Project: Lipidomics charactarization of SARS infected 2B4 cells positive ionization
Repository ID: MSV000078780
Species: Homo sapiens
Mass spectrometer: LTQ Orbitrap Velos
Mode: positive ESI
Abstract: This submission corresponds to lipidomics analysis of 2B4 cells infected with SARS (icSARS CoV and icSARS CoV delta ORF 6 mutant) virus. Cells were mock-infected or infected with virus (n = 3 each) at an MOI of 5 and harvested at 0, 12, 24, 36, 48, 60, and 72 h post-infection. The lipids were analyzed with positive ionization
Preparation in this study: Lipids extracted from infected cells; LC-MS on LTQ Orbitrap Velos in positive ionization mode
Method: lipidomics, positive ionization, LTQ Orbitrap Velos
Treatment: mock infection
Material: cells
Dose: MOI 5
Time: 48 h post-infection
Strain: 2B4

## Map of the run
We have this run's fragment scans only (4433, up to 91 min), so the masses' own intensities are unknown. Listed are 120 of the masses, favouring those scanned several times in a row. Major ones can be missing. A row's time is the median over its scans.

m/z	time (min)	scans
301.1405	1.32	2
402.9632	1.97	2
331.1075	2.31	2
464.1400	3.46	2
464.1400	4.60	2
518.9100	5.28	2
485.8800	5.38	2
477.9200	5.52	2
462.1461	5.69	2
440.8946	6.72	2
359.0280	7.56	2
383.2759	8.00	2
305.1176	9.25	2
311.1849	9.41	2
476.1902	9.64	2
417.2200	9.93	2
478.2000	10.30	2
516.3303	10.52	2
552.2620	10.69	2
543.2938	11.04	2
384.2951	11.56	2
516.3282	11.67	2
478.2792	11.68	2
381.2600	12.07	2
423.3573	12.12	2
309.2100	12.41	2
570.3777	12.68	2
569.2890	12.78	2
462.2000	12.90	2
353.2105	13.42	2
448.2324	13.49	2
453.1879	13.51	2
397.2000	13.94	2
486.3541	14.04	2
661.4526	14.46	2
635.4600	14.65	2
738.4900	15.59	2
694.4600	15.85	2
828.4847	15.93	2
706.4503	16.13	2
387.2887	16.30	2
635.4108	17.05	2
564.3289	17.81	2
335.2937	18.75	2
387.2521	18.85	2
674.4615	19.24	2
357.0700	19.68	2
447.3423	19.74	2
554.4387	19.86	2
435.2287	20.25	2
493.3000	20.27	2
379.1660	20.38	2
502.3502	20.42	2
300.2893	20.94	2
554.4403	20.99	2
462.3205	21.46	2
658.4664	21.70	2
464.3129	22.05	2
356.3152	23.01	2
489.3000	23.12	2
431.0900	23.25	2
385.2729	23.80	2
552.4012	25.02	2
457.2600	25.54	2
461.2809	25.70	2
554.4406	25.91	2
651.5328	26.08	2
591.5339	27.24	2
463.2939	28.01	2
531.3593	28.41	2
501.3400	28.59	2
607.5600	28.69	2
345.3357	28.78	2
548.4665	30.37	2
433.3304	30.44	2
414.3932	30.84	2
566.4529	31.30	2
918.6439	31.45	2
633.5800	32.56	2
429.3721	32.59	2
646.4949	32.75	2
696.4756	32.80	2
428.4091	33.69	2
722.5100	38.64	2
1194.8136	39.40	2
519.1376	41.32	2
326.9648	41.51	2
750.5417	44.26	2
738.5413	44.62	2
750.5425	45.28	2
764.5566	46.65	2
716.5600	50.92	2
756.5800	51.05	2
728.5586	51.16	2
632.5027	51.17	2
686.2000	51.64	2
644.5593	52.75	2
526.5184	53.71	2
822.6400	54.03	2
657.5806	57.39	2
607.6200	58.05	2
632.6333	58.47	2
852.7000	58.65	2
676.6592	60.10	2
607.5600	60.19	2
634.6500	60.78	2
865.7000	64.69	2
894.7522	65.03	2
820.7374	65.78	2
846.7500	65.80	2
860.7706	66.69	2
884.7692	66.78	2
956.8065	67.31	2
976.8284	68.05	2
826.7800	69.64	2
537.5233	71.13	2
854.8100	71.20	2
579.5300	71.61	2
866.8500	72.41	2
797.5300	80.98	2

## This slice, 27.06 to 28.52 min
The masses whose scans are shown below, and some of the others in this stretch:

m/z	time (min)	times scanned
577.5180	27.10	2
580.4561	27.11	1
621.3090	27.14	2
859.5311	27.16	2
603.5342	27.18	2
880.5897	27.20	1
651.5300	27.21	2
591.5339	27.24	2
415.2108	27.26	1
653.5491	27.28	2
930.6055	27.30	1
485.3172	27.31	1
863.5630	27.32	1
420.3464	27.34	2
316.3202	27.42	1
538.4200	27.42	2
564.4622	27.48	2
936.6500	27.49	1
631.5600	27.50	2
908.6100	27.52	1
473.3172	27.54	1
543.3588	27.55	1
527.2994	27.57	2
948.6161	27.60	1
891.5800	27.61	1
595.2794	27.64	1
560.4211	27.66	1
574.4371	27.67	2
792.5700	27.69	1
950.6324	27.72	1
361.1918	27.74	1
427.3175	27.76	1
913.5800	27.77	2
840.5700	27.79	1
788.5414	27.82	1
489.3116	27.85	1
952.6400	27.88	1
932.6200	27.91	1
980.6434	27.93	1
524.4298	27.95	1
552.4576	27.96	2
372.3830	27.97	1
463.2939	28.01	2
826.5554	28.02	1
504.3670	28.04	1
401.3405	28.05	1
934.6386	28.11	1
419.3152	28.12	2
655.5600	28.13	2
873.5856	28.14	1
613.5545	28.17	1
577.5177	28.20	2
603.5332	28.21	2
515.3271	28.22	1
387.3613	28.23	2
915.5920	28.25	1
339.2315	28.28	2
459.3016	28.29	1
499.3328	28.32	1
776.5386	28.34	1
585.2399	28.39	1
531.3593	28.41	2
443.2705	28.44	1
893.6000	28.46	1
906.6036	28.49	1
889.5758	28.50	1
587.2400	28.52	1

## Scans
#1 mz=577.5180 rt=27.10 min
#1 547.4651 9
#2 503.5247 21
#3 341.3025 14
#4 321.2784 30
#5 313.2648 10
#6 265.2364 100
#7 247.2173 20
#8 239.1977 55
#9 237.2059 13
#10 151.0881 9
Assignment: Composition C37H69O4+; not identified further. A better scan would help confirm this. Some main peaks are unassigned, so the spectrum may be mixed.

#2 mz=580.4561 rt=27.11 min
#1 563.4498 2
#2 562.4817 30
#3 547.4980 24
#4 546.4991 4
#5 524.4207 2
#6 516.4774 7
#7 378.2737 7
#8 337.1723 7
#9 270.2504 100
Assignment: Best ion formula, uncertain: C34H62NO6+. A better scan would help confirm this. Some main peaks are unassigned, so the spectrum may be mixed.

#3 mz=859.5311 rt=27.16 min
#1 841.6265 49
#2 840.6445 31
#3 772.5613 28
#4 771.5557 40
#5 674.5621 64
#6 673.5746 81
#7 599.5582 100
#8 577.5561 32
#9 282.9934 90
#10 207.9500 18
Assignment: Best ion formula, uncertain: C45H80O13P+. A better scan would help confirm this.

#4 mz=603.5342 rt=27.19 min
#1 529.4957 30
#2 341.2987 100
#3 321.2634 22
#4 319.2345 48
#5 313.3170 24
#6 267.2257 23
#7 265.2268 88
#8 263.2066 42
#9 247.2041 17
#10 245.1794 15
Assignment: Best ion formula, uncertain: C39H71O4+. A better scan would help confirm this. Some main peaks are unassigned, so the spectrum may be mixed.

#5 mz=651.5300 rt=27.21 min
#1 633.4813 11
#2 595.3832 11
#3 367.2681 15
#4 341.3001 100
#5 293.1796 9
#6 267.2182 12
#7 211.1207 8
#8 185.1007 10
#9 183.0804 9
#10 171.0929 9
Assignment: Composition C43H71O4+; not identified further. A better scan would help confirm this. Some main peaks are unassigned, so the spectrum may be mixed.

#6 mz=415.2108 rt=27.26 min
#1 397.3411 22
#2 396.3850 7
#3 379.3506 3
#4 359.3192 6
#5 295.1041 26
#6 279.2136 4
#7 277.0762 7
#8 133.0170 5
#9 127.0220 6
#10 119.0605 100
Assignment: Best ion formula, uncertain: C24H31O6+. A better scan would help confirm this. Some main peaks are unassigned, so the spectrum may be mixed.

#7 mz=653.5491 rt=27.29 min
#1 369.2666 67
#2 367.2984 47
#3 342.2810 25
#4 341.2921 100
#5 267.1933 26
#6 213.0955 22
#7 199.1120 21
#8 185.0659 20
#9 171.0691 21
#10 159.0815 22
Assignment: Composition C43H73O4+; not identified further. A better scan would help confirm this. Some main peaks are unassigned, so the spectrum may be mixed.

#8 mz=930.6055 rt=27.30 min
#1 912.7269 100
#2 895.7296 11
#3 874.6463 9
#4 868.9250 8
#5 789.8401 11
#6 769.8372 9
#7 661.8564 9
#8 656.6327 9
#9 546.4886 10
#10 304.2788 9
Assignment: Best ion formula, uncertain: C49H89NO13P+. A better scan would help confirm this. Some main peaks are unassigned, so the spectrum may be mixed.

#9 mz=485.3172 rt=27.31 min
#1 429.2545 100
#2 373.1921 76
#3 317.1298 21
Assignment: Best ion formula, uncertain: C30H46O3P+. Likely class: Benzene and substituted derivatives.
Annotated peaks: 317.1298 = C18H22O3P+ | 373.1921 = C22H30O3P+ | 429.2545 = C26H38O3P+

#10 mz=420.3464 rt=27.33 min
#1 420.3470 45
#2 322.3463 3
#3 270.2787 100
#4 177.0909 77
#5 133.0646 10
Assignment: Best ion formula, uncertain: C26H46NO3+.
Annotated peaks: 133.0646 = C9H9O+ | 177.0909 = C11H13O2+ | 270.2787 = C17H36NO+ | 420.3470 = C26H46NO3+ precursor

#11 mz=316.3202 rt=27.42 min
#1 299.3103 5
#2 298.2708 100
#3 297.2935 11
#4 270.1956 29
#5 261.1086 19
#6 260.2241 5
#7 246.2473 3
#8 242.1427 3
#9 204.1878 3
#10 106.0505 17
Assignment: Best ion formula, uncertain: C19H42NO2+. Some main peaks are unassigned, so the spectrum may be mixed.

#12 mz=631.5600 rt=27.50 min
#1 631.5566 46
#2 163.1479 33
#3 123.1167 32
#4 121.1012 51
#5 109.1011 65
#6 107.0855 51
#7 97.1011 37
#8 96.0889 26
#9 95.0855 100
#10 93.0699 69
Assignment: Small ions: 163.1479 C12H19+, 123.1167 C9H15+, 121.1012 C9H13+, 109.1011 C8H13+, 107.0855 C8H11+, 97.1011 C7H13+, 95.0855 C7H11+, 93.0699 C7H9+. Formula candidates: C36H75N2O6+ 0.11.

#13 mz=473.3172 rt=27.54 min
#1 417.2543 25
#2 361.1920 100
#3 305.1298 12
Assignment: Best ion formula, uncertain: C29H46O3P+.
Annotated peaks: 305.1298 = C17H22O3P+ | 361.1920 = C21H30O3P+ | 417.2543 = C25H38O3P+

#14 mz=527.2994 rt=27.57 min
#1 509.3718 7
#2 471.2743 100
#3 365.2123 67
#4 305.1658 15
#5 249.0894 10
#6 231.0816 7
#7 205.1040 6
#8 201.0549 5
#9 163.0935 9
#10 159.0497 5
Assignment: Ion C31H43O7+, likely [M+H]+ of C31H42O7; structure open. A better scan would help confirm this.
Annotated peaks: 201.0549 = C12H9O3+ | 471.2743 = C28H39O6+
Structure candidates, most likely first: CC(C)(C)c1cc(CCC(=O)OCC2(COC(=O)CCc3ccc(O)c(C(C)(C)C)c3)COC2)ccc1O as [M+H]+ (in silico) 0.14 | CC(C)(C)c1cc(CCC(=O)OCC(CO)(CO)COC(=O)CCc2ccc(O)c(C(C)(C)C)c2)ccc1O as [M+H-H2O]+ 0.08 | other 0.78

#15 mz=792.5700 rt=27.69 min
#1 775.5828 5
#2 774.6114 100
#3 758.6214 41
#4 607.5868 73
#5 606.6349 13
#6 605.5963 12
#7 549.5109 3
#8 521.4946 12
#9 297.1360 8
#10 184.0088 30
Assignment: Best ion formula, uncertain: C42H83NO10P+. A better scan would help confirm this. Some main peaks are unassigned, so the spectrum may be mixed.

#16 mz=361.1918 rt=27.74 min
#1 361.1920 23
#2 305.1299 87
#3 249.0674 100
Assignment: Best ion formula, uncertain: C21H30O3P+. Likely class: Benzene and substituted derivatives.
Annotated peaks: 249.0674 = C13H14O3P+ | 305.1299 = C17H22O3P+ | 361.1920 = C21H30O3P+ precursor
Structure candidates for C21H29O3P [M+H]+, most likely first: CC(C)(C)c1ccc(OP(C)(=O)Oc2ccc(C(C)(C)C)cc2)cc1 0.19 | CC(C)(C)c1ccccc1OP(C)(=O)Oc1ccccc1C(C)(C)C (in silico) 0.03 | other 0.78

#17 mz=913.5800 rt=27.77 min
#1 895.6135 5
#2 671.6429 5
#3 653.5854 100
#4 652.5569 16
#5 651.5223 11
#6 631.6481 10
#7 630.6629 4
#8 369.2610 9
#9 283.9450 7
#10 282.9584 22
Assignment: Ion C47H87NaO13P+, likely [M+Na]+ of C47H87O13P; structure open. A better scan would help confirm this.
Annotated peaks: 369.2610 = C19H38NaO5+

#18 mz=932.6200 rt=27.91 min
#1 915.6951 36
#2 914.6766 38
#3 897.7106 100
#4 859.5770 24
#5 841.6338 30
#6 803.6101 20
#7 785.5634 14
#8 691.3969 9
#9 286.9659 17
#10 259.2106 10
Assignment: Best ion formula, uncertain: C49H91NO13P+. Some main peaks are unassigned, so the spectrum may be mixed.

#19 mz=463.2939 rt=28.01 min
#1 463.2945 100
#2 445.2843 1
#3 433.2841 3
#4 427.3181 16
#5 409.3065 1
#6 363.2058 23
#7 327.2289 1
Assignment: Neutral losses: CH2O to 433.2841, HCl to 427.3181.

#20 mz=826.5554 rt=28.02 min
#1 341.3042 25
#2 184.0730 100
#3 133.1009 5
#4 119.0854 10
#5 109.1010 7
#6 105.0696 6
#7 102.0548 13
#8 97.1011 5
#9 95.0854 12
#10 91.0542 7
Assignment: Ion C45H81NO10P+, likely [M+H]+ of C45H80NO10P; structure open. A better scan would help confirm this.
Annotated peaks: 91.0542 = C7H7+ | 95.0854 = C7H11+ | 97.1011 = C7H13+ | 102.0548 = C4H8NO2+ | 105.0696 = C8H9+ | 109.1010 = C8H13+ | 119.0854 = C9H11+ | 133.1009 = C10H13+ | 184.0730 = C5H15NO4P+ | 341.3042 = C21H41O3+
Structure candidates for C45H80NO10P [M+H]+, most likely first: CCCCCC=CCC=CCC=CCC=CCCCC(=O)OC(COC(=O)CCCCCCCCCCCCCCCCC)COP(=O)(O)OCCNCC(=O)O 0.20 | other 0.80

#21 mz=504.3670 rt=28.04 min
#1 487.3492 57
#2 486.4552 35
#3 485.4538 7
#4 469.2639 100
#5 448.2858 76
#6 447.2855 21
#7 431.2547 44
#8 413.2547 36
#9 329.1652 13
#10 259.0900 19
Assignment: Best ion formula, uncertain: C30H50NO5+. A better scan would help confirm this. Some main peaks are unassigned, so the spectrum may be mixed.

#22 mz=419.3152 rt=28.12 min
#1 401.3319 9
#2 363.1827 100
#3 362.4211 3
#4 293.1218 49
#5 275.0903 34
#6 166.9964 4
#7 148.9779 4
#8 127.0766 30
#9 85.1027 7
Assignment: Composition C26H43O4+; not identified further. A better scan would help confirm this. Some main peaks are unassigned, so the spectrum may be mixed.

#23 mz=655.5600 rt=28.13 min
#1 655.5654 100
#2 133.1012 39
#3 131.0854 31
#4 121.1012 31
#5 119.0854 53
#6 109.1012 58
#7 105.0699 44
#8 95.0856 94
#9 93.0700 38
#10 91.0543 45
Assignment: Small ions: 133.1012 C10H13+, 131.0854 C10H11+, 121.1012 C9H13+, 119.0854 C9H11+, 109.1012 C8H13+, 105.0699 C8H9+, 95.0856 C7H11+, 93.0700 C7H9+, 91.0543 C7H7+. Commonly read as 91.0543 (benzyl or tropylium), though other structures fit.

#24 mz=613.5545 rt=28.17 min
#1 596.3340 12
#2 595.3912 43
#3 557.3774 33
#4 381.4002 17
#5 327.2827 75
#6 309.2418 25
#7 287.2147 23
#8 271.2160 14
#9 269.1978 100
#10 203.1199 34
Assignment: Not annotated.

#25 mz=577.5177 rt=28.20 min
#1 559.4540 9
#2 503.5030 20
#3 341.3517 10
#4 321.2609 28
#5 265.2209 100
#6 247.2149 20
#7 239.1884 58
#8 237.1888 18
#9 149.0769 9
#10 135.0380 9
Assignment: Best ion formula, uncertain: C37H69O4+. Some main peaks are unassigned, so the spectrum may be mixed.

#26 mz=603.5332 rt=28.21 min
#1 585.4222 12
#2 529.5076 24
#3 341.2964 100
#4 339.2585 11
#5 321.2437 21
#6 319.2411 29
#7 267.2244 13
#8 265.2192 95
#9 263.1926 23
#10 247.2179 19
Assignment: Composition C39H71O4+; not identified further. A better scan would help confirm this. Some main peaks are unassigned, so the spectrum may be mixed.

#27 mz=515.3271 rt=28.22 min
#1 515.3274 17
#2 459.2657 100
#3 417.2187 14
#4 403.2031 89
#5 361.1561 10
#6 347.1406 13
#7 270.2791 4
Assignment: Ion C31H48O4P+, likely [M+H]+ of C31H47O4P; structure open.
Annotated peaks: 347.1406 = C19H24O4P+ | 361.1561 = C20H26O4P+ | 403.2031 = C23H32O4P+ | 417.2187 = C24H34O4P+ | 459.2657 = C27H40O4P+ | 515.3274 = C31H48O4P+ precursor

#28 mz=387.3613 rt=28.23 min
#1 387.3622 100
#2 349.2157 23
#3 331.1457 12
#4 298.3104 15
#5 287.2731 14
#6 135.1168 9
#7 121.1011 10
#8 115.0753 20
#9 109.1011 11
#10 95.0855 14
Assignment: Ion C27H47O+, likely [M+H]+ of C27H46O; structure open.
Annotated peaks: 95.0855 = C7H11+ | 109.1011 = C8H13+ | 121.1011 = C9H13+ | 135.1168 = C10H15+ | 287.2731 = C21H35+ | 387.3622 = C27H47O+ precursor
Structure candidates for C27H46O [M+H]+, most likely first: CC(C)CCCC(C)C1CCC2C3CCC4CC(O)CCC4(C)C3=CCC12C 0.11 | other 0.89

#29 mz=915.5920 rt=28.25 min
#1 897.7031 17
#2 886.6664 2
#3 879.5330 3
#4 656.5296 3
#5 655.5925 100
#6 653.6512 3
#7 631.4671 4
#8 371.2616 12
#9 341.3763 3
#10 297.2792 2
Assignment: A weak lead: PI 40:4, C49H87O13P, [M+H]+. A better scan would help confirm this.

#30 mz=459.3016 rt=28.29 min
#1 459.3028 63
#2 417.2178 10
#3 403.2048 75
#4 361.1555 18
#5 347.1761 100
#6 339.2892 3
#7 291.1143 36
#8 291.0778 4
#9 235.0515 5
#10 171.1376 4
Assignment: Ion C28H44O3P+, likely [M+H]+ of C28H43O3P; structure open.
Annotated peaks: 235.0515 = C12H12O3P+ | 291.1143 = C16H20O3P+ | 347.1761 = C20H28O3P+ | 459.3028 = C28H44O3P+ precursor
Structure candidates for C28H43O3P [M+H]+, most likely first: bis(2,4-ditert-butylphenyl) hydrogen phosphite, CC(C)(C)c1ccc(OP(O)Oc2ccc(C(C)(C)C)cc2C(C)(C)C)c(C(C)(C)C)c1 0.24 | CC(C)(C)CC(C)(C)c1ccc(OP(O)Oc2ccc(C(C)(C)CC(C)(C)C)cc2)cc1 0.05 | bis(3,4-ditert-butylphenyl) hydrogen phosphite, CC(C)(C)c1ccc(OP(O)Oc2ccc(C(C)(C)C)c(C(C)(C)C)c2)cc1C(C)(C)C 0.05 | bis(4-tert-butylphenyl) 2-ethylhexyl phosphite, CCCCC(CC)COP(Oc1ccc(C(C)(C)C)cc1)Oc1ccc(C(C)(C)C)cc1 0.04 | bis(2,6-ditert-butylphenyl) hydrogen phosphite, CC(C)(C)c1cccc(C(C)(C)C)c1OP(O)Oc1c(C(C)(C)C)cccc1C(C)(C)C 0.04 | other 0.58

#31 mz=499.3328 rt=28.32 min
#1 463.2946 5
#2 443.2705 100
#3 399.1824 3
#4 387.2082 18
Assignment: Neutral losses: C4H8 to 443.2705. Formula candidates: C31H48O3P+ 0.09.

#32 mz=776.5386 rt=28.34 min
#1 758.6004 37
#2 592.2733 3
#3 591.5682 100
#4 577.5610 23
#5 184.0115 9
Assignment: Best ion formula, uncertain: C41H79NO10P+. A better scan would help confirm this.
Annotated peaks: 591.5682 = C39H75O3+

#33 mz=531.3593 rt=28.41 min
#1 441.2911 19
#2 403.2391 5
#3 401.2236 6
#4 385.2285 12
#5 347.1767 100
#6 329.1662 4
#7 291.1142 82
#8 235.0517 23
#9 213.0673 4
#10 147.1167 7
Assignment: Ion C32H52O4P+, likely [M+H]+ of C32H51O4P; structure open. Likely class: Benzene and substituted derivatives.
Annotated peaks: 147.1167 = C11H15+ | 235.0517 = C12H12O3P+ | 291.1142 = C16H20O3P+ | 347.1767 = C20H28O3P+ | 401.2236 = C24H34O3P+ | 403.2391 = C24H36O3P+
Structure candidates for C32H51O4P [M+H]+, most likely first: CC(C)(C)c1ccc(OP(OCCCCO)Oc2ccc(C(C)(C)C)cc2C(C)(C)C)c(C(C)(C)C)c1 (in silico) 0.15 | other 0.85

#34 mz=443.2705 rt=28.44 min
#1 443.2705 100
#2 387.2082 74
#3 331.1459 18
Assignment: Best ion formula, uncertain: C27H40O3P+.
Annotated peaks: 331.1459 = C19H24O3P+ | 387.2082 = C23H32O3P+ | 443.2705 = C27H40O3P+ precursor

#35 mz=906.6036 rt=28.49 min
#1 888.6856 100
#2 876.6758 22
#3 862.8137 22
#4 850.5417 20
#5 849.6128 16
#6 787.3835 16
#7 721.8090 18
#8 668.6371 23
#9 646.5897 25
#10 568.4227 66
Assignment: Best ion formula, uncertain: C47H89NO13P+.

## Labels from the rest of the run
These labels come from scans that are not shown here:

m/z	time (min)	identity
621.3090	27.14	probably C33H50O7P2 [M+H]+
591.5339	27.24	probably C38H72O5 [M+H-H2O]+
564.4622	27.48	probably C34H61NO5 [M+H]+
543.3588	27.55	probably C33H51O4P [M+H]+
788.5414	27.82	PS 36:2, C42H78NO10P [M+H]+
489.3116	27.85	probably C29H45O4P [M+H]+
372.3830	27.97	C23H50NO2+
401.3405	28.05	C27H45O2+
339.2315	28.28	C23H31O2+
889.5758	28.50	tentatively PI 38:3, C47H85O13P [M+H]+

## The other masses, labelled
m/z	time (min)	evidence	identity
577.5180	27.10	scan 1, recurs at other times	probably C37H69O4+ (the spectrum may be mixed) (perhaps background, or a peak's tail)
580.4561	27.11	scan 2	tentatively C34H62NO6+ (the spectrum may be mixed)
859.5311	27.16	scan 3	tentatively C45H80O13P+
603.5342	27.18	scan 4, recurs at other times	tentatively C39H71O4+ (the spectrum may be mixed) (perhaps background, or a peak's tail)
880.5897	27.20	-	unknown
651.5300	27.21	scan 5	probably C43H71O4+ (the spectrum may be mixed)
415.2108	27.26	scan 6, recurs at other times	tentatively C24H31O6+ (the spectrum may be mixed) (perhaps background, or a peak's tail)
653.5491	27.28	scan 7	probably C43H73O4+ (the spectrum may be mixed)
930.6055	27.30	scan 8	tentatively C49H89NO13P+ (the spectrum may be mixed)
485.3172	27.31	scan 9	tentatively C30H46O3P+
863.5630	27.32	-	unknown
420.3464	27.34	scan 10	tentatively C26H46NO3+
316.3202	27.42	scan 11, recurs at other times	tentatively C19H42NO2+ (the spectrum may be mixed) (perhaps background, or a peak's tail)
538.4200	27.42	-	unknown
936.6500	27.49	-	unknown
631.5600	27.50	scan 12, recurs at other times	unknown (perhaps background, or a peak's tail)
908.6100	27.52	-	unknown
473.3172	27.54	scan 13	tentatively C29H46O3P+
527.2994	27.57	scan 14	probably C31H42O7 [M+H]+
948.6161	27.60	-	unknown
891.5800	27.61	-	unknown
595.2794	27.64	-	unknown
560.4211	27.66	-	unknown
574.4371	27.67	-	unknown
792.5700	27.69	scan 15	tentatively C42H83NO10P+ (the spectrum may be mixed)
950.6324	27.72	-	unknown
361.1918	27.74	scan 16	tentatively C21H30O3P+
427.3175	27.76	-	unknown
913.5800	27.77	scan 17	probably C47H87O13P [M+Na]+
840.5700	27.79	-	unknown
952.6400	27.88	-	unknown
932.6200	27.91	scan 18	tentatively C49H91NO13P+ (the spectrum may be mixed)
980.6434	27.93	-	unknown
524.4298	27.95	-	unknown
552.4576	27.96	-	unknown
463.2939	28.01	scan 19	unknown
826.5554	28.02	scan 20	probably C45H80NO10P [M+H]+
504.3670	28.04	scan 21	tentatively C30H50NO5+ (the spectrum may be mixed)
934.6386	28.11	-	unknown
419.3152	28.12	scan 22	probably C26H43O4+ (the spectrum may be mixed)
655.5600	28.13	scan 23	unknown
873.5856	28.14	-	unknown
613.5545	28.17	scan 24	unknown
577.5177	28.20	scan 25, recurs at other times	tentatively C37H69O4+ (the spectrum may be mixed) (perhaps background, or a peak's tail)
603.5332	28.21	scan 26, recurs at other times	probably C39H71O4+ (the spectrum may be mixed) (perhaps background, or a peak's tail)
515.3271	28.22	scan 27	probably C31H47O4P [M+H]+
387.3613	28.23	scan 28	probably C27H46O [M+H]+
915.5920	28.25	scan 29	tentatively PI 40:4, C49H87O13P [M+H]+
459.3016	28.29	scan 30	probably C28H43O3P [M+H]+
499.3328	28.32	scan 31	unknown
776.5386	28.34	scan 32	tentatively C41H79NO10P+
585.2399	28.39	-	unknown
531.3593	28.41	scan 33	probably C32H51O4P [M+H]+
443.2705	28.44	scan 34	tentatively C27H40O3P+
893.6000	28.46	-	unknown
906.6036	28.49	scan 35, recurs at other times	tentatively C47H89NO13P+ (perhaps background, or a peak's tail)
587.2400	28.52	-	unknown